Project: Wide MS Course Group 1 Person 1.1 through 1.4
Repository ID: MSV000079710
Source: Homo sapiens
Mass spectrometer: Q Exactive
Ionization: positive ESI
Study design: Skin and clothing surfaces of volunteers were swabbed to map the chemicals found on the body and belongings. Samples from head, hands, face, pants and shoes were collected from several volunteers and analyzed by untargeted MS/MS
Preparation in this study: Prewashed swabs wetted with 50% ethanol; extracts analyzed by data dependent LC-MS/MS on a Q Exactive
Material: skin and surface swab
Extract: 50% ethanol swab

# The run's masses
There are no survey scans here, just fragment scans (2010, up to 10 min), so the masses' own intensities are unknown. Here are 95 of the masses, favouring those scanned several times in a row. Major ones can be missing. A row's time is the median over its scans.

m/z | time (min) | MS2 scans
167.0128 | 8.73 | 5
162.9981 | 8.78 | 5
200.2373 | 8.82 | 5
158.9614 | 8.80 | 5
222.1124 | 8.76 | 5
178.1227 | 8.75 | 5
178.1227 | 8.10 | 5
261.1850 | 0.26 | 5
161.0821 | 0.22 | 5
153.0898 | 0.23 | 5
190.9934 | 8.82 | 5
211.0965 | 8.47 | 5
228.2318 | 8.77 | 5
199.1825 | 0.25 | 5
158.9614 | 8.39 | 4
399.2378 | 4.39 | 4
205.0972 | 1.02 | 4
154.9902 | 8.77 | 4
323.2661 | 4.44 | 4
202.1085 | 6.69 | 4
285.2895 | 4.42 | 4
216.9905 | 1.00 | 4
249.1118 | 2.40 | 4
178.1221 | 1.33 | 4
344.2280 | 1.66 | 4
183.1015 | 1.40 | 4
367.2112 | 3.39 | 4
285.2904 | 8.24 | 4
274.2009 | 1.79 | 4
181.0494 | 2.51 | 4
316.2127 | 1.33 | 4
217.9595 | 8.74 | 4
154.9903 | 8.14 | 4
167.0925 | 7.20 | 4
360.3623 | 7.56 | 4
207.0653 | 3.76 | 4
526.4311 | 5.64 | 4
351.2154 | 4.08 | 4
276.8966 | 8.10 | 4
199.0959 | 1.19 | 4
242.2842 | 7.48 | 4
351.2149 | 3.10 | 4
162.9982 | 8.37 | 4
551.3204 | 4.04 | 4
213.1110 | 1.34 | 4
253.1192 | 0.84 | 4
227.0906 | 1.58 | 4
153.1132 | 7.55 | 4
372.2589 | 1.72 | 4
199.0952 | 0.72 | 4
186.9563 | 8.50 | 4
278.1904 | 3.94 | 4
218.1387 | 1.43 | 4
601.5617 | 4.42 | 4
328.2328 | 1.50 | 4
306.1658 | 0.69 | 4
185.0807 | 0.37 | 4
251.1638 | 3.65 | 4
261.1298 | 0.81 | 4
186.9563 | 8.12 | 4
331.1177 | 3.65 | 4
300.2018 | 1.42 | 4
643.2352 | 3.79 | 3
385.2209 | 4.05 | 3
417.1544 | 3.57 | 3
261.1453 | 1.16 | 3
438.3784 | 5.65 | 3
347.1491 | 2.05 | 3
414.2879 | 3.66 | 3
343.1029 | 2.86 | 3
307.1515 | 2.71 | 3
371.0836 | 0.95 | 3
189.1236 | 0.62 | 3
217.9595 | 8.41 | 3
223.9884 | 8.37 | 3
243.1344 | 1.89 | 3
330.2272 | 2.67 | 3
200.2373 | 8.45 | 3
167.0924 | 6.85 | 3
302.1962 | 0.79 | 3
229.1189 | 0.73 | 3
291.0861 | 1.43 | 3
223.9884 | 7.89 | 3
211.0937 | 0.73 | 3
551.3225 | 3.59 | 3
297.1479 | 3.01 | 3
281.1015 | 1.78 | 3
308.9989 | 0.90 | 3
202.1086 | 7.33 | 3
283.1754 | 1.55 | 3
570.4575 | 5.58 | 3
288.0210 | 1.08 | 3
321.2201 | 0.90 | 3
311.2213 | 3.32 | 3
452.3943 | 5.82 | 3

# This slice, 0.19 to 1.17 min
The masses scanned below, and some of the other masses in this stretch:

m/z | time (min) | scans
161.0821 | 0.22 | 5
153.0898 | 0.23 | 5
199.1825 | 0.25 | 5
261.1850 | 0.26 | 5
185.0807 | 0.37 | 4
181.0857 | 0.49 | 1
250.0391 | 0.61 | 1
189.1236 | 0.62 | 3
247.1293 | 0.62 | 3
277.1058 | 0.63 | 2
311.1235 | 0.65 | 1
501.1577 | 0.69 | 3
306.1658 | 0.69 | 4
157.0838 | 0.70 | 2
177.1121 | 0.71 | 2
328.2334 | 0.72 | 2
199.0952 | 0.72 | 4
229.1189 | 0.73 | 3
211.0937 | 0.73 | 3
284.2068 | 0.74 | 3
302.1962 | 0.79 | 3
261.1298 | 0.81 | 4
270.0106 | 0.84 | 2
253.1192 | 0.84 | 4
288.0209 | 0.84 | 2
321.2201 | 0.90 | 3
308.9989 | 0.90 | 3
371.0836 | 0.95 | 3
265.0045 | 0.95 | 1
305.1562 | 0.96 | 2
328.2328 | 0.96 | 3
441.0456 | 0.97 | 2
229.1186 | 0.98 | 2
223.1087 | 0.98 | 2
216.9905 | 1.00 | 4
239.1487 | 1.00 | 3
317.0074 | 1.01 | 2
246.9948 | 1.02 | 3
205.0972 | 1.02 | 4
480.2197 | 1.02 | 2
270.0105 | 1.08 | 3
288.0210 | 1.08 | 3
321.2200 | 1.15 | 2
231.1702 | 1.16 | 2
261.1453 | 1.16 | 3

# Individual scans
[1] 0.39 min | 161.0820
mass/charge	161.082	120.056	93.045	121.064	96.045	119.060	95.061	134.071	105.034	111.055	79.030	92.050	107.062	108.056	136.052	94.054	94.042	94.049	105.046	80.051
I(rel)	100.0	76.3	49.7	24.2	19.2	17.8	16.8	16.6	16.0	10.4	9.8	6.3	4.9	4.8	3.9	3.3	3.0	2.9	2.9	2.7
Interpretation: Ion formula C8H9N4+; adduct and structure open.
Assigned peaks: 79.030 = C4H3N2+ (C4H6N2 lost); 92.050 = C6H6N+ (C2H3N3 lost); 93.045 = C5H5N2+ (C3H4N2 lost); 95.061 = C5H7N2+ (C3H2N2 lost); 108.056 = C5H6N3+ (C3H3N lost); 119.060 = C7H7N2+ (CH2N2 lost); 120.056 = C6H6N3+ (C2H3N lost); 121.064 = C6H7N3+•; 134.071 = C7H8N3+ (HCN lost); 161.082 = C8H9N4+ precursor

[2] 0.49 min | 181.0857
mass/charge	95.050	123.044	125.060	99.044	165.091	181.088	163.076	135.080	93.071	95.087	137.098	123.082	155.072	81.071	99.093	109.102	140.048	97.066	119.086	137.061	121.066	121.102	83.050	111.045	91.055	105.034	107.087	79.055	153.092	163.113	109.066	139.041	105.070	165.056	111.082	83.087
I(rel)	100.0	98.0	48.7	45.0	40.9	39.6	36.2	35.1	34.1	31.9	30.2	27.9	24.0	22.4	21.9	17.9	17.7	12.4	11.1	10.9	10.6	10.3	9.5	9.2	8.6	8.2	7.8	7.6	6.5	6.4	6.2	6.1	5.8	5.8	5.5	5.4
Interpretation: Ion formula C10H13O3+; adduct and structure open.
Assigned peaks: 79.055 = C6H7+; 83.050 = C5H7O+ (C5H6O2 lost); 91.055 = C7H7+ (C3H6O3 lost); 95.050 = C6H7O+ (C4H6O2 lost); 97.066 = C6H9O+ (C4H4O2 lost); 99.044 = C5H7O2+ (C5H6O lost); 105.034 = C7H5O+ (C3H8O2 lost); 105.070 = C8H9+ (C2H4O3 lost); 109.102 = C8H13+ (C2O3 lost); 111.045 = C6H7O2+ (C4H6O lost); 119.086 = C9H11+ (CH2O3 lost); 121.066 = C8H9O+ (C2H4O2 lost); 123.044 = C7H7O2+ (C3H6O lost); 125.060 = C7H9O2+ (C3H4O lost); 135.080 = C9H11O+ (CH2O2 lost); 140.048 = C7H8O3+•; 153.092 = C9H13O2+ (CO lost); 163.076 = C10H11O2+ (H2O lost); 165.056 = C9H9O3+ (CH4 lost); 181.088 = C10H13O3+ precursor

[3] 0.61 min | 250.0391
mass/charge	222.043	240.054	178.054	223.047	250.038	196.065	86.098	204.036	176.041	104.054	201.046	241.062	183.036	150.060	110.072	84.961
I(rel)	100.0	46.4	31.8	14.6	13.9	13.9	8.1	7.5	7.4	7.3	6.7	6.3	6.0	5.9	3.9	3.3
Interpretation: Likely calcium adduct ion: CaC10H12NO4+.

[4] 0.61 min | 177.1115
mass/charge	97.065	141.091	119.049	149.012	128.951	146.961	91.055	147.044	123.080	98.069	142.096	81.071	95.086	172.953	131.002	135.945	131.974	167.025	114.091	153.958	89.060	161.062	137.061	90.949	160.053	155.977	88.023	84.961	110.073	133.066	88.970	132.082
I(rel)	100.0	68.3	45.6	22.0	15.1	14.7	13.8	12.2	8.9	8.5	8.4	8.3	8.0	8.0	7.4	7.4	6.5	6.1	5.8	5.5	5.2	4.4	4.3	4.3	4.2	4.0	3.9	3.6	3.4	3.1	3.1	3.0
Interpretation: Ion C8H17O4+, likely [M+H]+ of C8H16O4; structure open.
Ranked candidates for C8H16O4 [M+H]+: CC(O)C1(O)CCC(O)OC1C (in silico): 0.18; 2,3-Dihydropyrenophorolic acid, CC(O)CCC(O)CCC(=O)O: 0.04; something else: 0.78
Assigned peaks: 81.071 = C6H9+; 89.060 = C4H9O2+ (C4H8O2 lost); 91.055 = C7H7+; 95.086 = C7H11+; 97.065 = C6H9O+; 123.080 = C8H11O+ (3 H2O lost); 141.091 = C8H13O2+ (2 H2O lost)

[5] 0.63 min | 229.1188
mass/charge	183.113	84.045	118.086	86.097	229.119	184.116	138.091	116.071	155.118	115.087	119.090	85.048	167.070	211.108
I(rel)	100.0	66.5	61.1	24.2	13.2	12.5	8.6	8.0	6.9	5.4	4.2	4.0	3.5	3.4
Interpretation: Level 3: C10H16N2O4 | [M+H]+ | Pyroglutamylvaline or isomer | O=C(O)C(NC(=O)C1CCC(=O)N1)C(C)C. Compound class: Carboxylic acids and derivatives.
Assigned peaks: 84.045 = C4H6NO+; 86.097 = C5H12N+; 116.071 = C5H10NO2+; 118.086 = C5H12NO2+; 138.091 = C8H12NO+ (C2H5NO3 lost); 155.118 = C8H15N2O+ (C2H2O3 lost); 183.113 = C9H15N2O2+ (CH2O2 lost); 211.108 = C10H15N2O3+ (H2O lost); 229.119 = C10H17N2O4+ precursor

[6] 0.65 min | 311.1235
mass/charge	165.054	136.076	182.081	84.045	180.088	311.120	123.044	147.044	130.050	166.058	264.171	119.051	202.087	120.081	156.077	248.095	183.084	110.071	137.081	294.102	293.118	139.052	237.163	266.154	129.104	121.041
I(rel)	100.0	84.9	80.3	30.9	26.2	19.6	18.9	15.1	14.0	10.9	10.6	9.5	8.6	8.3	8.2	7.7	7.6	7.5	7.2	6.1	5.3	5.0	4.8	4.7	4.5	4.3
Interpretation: [M+H]+ of C14H18N2O6. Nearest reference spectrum Glutamyltyrosine, NC(CCC(O)=NC(Cc1ccc(O)cc1)C(=O)O)C(=O)O; the fit is partial, so an isomer is as likely. Alternative with the same formula: alpha-Glutamyl-Tyrosine (NC(CCC(=O)O)C(=O)NC(Cc1ccc(O)cc1)C(=O)O). Class: Organic acids and derivatives > Carboxylic acids and derivatives.
Assigned peaks: 84.045 = C4H6NO+; 123.044 = C7H7O2+; 130.050 = C5H8NO3+; 136.076 = C8H10NO+; 147.044 = C9H7O2+; 165.054 = C9H9O3+; 182.081 = C9H12NO3+; 202.087 = C12H12NO2+

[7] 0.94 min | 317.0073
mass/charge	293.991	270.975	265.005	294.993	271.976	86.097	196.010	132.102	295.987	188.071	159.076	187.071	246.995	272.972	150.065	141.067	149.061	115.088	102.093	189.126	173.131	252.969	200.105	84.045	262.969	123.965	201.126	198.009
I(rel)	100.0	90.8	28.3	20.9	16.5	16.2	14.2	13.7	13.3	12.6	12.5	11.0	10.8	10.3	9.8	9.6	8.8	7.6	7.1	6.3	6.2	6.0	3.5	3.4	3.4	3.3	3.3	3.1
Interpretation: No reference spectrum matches. No formula scored well. By mass alone: 86.097 C5H12N+. Commonly read as 86.097 (leucine or isoleucine immonium), though other structures fit.

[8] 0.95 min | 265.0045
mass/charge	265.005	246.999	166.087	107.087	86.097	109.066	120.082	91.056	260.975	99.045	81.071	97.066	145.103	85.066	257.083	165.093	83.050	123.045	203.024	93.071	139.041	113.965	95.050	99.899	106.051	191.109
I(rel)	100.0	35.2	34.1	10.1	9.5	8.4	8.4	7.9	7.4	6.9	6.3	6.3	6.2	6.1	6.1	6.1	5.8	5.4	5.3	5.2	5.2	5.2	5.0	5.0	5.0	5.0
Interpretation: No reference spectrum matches. No formula scored well.

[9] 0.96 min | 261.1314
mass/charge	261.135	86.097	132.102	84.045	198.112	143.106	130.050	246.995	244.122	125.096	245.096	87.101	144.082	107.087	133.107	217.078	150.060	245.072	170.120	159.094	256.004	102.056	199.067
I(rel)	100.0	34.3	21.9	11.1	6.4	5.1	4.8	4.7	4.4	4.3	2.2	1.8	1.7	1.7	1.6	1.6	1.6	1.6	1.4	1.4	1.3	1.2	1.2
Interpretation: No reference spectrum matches. No formula scored well. By mass alone: 125.096 C8H13O+, 86.097 C5H12N+, 84.045 C4H6NO+. Commonly read as 86.097 (leucine or isoleucine immonium), 84.045 (glutamate or glutamine fragment), though other structures fit.

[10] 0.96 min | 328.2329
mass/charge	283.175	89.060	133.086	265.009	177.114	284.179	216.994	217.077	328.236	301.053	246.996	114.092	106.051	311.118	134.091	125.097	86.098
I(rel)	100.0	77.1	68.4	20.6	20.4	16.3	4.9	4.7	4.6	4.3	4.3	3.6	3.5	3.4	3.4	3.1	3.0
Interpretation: Ion formula probably C14H34NO7+. Class: Organooxygen compounds.
Assigned peaks: 89.060 = C4H9O2+; 133.086 = C6H13O3+; 177.114 = C11H15NO+•; 283.175 = C12H27O7+ (C2H7N lost); 328.236 = C14H34NO7+ precursor

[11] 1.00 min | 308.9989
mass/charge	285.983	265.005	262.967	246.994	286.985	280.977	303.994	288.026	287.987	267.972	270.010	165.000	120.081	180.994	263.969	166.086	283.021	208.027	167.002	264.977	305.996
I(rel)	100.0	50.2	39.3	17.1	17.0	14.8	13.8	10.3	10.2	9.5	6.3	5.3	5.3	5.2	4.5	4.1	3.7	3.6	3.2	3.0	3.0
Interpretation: Likely iron adduct ion: FeC11H13N2O3S+.

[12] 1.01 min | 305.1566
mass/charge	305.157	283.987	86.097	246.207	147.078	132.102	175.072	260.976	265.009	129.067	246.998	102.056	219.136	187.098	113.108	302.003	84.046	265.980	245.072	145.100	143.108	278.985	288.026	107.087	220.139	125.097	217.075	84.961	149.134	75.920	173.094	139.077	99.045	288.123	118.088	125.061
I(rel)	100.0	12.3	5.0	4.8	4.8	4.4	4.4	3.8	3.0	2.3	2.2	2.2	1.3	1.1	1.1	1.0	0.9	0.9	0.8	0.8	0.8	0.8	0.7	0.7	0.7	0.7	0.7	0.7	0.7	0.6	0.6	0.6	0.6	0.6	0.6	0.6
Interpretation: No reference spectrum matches. No formula scored well. By mass alone: 132.102 C6H14NO2+, 125.097 C8H13O+, 86.097 C5H12N+. Commonly read as 86.097 (leucine or isoleucine immonium), though other structures fit.

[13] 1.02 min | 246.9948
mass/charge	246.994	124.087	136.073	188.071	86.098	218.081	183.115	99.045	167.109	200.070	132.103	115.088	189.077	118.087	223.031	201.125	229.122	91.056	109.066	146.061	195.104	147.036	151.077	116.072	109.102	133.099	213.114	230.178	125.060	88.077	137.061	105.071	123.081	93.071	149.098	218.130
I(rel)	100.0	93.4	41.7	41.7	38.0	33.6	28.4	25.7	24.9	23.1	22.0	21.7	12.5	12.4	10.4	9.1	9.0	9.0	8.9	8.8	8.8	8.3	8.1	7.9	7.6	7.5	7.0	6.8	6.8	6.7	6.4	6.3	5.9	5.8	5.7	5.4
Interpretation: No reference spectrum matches. No formula scored well.

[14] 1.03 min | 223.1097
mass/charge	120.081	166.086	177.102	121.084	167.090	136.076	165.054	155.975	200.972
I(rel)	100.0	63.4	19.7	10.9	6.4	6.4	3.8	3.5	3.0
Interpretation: Tentatively Glycyl-phenylalanine, NCC(=O)NC(Cc1ccccc1)C(=O)O or a related isomer (C11H14N2O3, [M+H]+).
Ranked candidates for C11H14N2O3 [M+H]+: Glycyl-phenylalanine, NCC(=O)NC(Cc1ccccc1)C(=O)O: 0.11; something else: 0.89
Assigned peaks: 120.081 = C8H10N+; 136.076 = C8H10NO+ (C3H5NO2 lost); 166.086 = C9H12NO2+ (C2H3NO lost); 177.102 = C10H13N2O+ (CH2O2 lost)

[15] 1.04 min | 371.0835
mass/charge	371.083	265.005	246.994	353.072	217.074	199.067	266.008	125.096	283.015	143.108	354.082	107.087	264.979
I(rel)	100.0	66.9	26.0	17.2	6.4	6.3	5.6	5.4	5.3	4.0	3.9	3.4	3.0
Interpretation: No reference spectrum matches. Tentative formulas, best first: C19H13F2N2O4+ 0.74. If right, neutral C19H12F2N2O4, [M+H]+. Neutral losses: H2O to 353.072. By mass alone: 125.096 C8H13O+.

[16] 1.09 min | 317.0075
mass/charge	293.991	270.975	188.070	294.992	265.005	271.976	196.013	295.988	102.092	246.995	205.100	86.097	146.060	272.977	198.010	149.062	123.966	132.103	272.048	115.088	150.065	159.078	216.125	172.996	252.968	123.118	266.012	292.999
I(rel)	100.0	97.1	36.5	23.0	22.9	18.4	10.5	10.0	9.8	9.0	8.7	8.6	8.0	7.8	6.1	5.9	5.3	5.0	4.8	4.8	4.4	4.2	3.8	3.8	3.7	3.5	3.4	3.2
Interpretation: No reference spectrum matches. No formula scored well. By mass alone: 102.092 C5H12NO+, 86.097 C5H12N+.

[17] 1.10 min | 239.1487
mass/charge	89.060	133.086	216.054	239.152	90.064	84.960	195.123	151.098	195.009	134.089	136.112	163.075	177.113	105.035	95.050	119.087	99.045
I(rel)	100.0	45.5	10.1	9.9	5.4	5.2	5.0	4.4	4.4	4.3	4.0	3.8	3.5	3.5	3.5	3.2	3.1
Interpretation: Tentatively pentaethylene glycol, OCCOCCOCCOCCOCCO (C10H22O6, [M+H]+). Class: Organooxygen compounds.
Ranked candidates for C10H22O6 [M+H]+: pentaethylene glycol, OCCOCCOCCOCCOCCO: 0.52; something else: 0.48
Assigned peaks: 89.060 = C4H9O2+; 133.086 = C6H13O3+; 195.123 = C8H19O5+ (C2H4O lost)

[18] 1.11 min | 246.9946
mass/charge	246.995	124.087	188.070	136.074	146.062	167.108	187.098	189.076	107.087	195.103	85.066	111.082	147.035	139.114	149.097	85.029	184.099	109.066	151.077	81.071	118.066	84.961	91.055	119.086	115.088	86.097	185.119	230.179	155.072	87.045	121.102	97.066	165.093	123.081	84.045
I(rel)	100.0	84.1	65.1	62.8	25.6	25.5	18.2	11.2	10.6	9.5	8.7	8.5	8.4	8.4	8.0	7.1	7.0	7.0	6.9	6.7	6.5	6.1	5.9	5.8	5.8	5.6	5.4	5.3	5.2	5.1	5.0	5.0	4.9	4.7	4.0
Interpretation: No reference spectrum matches. No formula scored well.

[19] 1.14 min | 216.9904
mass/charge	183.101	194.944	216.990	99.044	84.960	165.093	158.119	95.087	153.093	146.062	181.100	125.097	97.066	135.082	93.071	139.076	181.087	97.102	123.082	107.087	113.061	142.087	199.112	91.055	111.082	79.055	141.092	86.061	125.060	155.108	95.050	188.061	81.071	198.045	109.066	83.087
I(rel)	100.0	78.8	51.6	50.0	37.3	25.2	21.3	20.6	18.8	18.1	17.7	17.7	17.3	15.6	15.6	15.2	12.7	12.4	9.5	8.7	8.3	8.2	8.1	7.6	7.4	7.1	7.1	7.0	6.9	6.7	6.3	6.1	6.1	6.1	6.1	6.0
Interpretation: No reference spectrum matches. No formula scored well.

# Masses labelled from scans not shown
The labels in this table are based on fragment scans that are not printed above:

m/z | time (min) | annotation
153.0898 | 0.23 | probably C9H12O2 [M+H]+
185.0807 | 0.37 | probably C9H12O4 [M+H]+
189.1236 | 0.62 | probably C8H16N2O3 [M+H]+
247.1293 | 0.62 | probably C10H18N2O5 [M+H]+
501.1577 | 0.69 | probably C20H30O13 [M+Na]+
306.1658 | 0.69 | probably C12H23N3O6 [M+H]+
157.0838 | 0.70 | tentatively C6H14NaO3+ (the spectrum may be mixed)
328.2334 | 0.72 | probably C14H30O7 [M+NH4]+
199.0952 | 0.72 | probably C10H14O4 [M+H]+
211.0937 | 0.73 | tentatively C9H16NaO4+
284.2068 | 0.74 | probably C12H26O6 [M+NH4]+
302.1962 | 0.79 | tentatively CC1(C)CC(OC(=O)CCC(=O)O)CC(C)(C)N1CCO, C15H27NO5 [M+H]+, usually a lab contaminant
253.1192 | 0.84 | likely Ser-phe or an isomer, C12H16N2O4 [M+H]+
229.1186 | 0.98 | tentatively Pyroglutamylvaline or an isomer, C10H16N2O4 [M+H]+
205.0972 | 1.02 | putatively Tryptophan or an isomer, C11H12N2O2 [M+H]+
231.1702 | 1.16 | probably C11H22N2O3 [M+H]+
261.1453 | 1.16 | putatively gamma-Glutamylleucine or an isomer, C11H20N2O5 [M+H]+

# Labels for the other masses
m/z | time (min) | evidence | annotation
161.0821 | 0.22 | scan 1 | C8H9N4+
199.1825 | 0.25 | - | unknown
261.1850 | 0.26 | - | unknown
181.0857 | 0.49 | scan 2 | C10H13O3+
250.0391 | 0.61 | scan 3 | probably a calcium adduct ion
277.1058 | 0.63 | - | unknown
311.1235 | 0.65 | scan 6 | tentatively Glutamyltyrosine or an isomer, C14H18N2O6 [M+H]+
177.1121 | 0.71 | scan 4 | probably C8H16O4 [M+H]+
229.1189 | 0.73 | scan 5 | tentatively Pyroglutamylvaline or an isomer, C10H16N2O4 [M+H]+
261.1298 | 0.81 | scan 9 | unknown
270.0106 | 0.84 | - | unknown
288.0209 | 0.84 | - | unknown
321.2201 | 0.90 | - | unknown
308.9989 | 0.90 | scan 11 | probably an iron adduct ion
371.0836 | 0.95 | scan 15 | unknown
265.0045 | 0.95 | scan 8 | unknown
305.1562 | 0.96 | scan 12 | unknown
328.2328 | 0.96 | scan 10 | tentatively C14H34NO7+
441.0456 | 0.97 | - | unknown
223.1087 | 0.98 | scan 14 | tentatively Glycyl-phenylalanine or an isomer, C11H14N2O3 [M+H]+
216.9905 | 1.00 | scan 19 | unknown
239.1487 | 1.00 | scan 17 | tentatively pentaethylene glycol, C10H22O6 [M+H]+, usually a lab contaminant
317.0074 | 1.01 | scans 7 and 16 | unknown
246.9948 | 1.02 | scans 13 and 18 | unknown
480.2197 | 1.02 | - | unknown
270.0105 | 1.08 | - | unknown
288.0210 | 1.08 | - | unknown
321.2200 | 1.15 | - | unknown